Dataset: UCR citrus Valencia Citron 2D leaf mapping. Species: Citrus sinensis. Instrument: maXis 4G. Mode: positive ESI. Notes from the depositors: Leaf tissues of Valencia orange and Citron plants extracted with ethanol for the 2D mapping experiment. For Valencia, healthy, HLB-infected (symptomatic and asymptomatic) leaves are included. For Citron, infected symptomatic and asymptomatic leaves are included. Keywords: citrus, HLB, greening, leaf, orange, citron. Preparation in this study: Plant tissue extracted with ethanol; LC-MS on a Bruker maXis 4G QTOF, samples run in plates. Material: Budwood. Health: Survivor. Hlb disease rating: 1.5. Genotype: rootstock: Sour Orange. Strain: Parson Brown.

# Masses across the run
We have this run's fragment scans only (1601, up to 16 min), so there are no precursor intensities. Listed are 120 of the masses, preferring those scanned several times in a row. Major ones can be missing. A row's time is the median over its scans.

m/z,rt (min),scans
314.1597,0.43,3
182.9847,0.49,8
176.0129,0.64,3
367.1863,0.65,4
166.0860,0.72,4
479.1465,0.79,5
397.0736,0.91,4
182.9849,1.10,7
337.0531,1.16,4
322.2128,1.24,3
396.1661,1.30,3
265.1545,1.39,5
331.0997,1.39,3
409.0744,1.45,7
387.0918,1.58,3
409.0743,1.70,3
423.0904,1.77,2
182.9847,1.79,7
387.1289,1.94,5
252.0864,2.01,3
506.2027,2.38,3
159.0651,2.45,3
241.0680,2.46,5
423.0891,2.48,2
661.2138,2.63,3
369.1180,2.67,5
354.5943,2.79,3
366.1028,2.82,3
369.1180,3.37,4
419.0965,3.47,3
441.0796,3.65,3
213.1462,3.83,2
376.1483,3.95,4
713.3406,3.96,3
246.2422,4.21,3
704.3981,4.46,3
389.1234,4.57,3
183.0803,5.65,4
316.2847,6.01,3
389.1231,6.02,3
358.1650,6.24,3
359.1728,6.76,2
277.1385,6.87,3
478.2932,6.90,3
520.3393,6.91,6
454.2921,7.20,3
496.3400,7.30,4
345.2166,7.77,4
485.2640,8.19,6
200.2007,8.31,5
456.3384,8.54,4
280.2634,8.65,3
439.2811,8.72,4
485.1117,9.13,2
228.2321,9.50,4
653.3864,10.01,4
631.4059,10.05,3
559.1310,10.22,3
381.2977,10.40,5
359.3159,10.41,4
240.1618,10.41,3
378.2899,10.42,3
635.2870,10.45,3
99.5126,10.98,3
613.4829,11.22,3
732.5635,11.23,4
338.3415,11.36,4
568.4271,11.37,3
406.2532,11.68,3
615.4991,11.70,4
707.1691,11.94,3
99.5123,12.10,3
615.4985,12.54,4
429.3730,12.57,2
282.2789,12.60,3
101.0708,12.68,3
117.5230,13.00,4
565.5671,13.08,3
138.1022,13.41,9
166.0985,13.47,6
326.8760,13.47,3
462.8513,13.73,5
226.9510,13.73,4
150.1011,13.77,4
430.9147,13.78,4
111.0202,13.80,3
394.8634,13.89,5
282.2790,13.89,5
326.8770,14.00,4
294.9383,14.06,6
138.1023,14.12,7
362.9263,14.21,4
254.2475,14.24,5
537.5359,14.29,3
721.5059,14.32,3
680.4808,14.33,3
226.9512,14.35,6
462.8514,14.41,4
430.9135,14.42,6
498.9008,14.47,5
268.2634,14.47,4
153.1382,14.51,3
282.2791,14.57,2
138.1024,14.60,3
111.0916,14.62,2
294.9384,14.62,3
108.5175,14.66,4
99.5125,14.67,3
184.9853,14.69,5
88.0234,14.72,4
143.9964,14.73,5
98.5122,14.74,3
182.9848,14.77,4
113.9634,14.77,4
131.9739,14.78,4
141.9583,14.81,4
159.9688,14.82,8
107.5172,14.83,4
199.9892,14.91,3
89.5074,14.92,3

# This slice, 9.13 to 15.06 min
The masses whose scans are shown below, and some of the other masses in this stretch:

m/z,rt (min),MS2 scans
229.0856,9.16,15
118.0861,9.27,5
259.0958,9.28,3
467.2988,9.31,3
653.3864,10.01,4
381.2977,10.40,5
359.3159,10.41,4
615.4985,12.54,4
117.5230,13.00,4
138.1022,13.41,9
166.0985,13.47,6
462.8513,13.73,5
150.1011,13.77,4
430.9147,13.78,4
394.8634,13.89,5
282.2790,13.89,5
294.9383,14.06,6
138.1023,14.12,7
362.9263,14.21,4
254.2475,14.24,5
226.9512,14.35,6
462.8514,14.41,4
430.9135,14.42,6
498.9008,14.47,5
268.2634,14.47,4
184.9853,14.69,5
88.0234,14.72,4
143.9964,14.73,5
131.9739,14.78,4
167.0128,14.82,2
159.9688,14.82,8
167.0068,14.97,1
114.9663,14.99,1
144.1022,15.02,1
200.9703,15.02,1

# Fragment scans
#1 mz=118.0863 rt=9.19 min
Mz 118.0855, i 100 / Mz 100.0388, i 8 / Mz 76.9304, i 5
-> Composition C5H12NO2+; not identified further. A better scan would help confirm this.

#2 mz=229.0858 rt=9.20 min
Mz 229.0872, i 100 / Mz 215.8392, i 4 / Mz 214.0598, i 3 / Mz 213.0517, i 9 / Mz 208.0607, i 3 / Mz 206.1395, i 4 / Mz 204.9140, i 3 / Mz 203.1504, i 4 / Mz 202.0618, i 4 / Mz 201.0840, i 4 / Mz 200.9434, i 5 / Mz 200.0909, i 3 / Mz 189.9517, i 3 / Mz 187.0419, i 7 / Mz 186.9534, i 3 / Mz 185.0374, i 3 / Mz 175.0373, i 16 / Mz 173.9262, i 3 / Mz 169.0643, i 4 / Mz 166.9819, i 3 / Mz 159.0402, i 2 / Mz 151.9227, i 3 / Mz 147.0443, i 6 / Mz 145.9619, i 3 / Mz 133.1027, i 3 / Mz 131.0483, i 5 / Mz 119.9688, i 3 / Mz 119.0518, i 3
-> Composition C14H13O3+; not identified further.

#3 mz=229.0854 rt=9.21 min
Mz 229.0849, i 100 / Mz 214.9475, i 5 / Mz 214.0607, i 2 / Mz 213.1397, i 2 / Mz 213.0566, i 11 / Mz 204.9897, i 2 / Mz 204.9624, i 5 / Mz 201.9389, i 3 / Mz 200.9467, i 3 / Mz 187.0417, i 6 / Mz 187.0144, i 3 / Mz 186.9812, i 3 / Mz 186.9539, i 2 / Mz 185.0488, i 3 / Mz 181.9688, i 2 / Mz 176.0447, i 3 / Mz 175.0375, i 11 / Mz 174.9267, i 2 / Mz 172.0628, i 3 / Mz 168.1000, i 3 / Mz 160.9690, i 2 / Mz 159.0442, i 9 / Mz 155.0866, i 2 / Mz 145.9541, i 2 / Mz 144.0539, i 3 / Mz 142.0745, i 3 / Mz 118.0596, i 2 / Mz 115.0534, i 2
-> Tentative composition C14H13O3+.

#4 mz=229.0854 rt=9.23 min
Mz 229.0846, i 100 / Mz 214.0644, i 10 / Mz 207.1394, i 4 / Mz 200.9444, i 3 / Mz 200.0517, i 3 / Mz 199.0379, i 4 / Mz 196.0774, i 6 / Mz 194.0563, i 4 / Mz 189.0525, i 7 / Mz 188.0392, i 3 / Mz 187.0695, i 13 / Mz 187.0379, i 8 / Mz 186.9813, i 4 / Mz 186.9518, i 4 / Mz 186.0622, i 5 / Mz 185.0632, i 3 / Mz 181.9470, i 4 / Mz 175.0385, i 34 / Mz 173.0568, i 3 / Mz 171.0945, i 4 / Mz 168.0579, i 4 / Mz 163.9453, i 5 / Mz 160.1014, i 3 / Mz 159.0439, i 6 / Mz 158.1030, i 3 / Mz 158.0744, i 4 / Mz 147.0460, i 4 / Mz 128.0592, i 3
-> Composition C14H13O3+; not identified further.

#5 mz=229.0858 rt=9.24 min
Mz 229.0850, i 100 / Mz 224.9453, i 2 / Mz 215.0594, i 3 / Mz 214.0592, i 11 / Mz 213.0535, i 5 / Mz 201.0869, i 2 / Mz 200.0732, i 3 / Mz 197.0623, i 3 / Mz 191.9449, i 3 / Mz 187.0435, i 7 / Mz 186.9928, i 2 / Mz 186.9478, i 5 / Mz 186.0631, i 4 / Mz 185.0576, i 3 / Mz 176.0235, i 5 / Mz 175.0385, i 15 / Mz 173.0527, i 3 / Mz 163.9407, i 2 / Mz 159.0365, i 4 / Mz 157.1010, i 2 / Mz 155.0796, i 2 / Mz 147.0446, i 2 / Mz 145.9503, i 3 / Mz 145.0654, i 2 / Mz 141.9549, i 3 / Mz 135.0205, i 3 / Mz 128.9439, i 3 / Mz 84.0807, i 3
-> Low-mass fragments fit 157.1010 C12H13+, 84.0807 C5H10N+. Possible markers: 84.0807 (lysine or pipecolate immonium).

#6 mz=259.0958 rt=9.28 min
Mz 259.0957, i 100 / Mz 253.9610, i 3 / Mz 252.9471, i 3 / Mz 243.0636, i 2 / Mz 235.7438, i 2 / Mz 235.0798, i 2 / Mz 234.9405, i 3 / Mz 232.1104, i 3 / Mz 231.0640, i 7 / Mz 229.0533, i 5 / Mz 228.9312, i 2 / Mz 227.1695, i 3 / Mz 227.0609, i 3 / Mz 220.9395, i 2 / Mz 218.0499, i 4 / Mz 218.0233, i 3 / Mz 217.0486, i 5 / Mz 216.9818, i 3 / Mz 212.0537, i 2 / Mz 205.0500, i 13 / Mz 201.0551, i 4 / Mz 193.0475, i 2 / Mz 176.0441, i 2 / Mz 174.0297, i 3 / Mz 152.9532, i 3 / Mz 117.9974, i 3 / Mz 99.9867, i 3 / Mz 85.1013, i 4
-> Tentative composition C15H15O4+.

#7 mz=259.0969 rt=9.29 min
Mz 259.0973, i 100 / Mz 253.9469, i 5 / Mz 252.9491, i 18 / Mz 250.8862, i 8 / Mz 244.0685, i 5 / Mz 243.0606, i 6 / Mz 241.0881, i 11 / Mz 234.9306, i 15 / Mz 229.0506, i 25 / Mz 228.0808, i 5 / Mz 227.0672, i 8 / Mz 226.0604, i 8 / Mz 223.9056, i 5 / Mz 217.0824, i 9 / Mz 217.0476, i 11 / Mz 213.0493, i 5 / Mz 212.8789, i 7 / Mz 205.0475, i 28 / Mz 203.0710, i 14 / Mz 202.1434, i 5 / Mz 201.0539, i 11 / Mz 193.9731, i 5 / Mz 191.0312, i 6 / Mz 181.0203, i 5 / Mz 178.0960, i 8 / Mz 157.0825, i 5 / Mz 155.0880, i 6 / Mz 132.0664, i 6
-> Composition C15H15O4+; not identified further.

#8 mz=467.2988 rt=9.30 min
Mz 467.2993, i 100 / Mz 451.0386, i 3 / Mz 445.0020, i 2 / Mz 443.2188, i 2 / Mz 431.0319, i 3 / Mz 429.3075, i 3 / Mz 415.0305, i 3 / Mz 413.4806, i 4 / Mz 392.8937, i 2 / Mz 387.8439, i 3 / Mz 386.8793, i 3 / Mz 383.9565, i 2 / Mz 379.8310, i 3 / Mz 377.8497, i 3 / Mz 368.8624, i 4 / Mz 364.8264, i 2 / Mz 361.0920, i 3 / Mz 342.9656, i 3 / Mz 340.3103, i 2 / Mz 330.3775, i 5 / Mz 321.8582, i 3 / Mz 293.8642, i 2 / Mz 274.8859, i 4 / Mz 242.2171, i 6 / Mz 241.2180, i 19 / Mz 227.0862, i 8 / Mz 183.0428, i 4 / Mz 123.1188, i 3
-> Tentative composition C24H44NaO7+. This ion alone may not settle the call.

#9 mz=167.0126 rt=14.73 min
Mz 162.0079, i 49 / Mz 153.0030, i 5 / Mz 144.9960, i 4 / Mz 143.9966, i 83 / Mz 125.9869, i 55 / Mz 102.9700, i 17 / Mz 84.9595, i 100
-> Likely inorganic or metal-containing ion.

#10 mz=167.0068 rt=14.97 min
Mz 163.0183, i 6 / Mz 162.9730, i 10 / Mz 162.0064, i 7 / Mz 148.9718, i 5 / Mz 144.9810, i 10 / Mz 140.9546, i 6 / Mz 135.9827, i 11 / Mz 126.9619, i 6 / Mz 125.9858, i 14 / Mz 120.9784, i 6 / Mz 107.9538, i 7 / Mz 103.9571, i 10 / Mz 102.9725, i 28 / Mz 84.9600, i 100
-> Likely inorganic or metal-containing ion.

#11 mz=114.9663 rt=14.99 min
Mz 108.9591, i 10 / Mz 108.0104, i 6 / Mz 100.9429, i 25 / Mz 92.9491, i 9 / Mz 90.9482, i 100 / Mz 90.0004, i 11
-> Likely inorganic or metal-containing ion.

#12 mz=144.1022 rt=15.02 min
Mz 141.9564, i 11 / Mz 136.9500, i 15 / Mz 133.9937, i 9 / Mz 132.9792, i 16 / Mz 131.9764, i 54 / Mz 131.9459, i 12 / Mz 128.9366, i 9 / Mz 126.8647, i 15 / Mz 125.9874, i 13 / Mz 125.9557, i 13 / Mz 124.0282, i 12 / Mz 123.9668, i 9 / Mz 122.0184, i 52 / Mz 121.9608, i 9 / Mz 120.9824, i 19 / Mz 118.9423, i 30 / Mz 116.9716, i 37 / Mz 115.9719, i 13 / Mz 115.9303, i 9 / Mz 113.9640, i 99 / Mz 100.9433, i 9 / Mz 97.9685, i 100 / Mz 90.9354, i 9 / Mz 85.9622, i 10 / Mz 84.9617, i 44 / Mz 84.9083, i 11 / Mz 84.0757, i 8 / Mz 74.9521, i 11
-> Tentative composition C7H14NO2+. Some main peaks are unassigned, so the spectrum may be mixed.

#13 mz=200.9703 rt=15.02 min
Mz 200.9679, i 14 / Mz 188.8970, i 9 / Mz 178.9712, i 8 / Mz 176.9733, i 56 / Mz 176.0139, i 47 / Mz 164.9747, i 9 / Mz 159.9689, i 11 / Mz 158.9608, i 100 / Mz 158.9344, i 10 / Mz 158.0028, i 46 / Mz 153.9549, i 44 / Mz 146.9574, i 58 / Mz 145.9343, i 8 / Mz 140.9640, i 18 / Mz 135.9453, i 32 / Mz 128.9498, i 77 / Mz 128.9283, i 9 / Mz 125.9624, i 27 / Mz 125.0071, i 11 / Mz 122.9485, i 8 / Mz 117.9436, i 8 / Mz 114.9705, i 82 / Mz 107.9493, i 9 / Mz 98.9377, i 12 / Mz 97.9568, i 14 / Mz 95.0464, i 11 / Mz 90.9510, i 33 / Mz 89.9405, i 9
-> Likely inorganic or metal-containing ion.

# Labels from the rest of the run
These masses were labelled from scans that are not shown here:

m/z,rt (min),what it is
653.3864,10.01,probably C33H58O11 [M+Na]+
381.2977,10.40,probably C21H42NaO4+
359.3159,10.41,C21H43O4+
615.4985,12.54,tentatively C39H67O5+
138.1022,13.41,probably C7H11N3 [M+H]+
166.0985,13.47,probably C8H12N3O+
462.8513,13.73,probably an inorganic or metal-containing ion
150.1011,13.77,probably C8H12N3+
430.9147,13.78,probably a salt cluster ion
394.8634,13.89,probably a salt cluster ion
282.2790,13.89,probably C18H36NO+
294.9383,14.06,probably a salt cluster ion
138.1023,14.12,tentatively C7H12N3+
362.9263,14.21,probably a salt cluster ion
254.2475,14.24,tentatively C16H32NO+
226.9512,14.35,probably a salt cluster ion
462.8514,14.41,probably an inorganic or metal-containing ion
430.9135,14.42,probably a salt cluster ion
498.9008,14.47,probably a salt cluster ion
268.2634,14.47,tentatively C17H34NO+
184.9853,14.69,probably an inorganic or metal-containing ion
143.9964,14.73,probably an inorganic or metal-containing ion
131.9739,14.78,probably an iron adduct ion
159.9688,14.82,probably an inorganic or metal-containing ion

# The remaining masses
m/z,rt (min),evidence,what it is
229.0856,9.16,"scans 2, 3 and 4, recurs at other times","probably C14H13O3+ (perhaps background, or a peak's tail)"
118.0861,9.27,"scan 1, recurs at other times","probably C5H12NO2+ (perhaps background, or a peak's tail)"
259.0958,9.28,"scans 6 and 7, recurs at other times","tentatively C15H15O4+ (perhaps background, or a peak's tail)"
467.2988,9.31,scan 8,tentatively C24H44NaO7+
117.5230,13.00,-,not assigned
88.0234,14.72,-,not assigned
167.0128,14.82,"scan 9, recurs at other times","probably an inorganic or metal-containing ion (perhaps background, or a peak's tail)"
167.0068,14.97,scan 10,probably an inorganic or metal-containing ion
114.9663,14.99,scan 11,probably an inorganic or metal-containing ion
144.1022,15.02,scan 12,tentatively C7H14NO2+ (the spectrum may be mixed)
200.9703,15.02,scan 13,probably an inorganic or metal-containing ion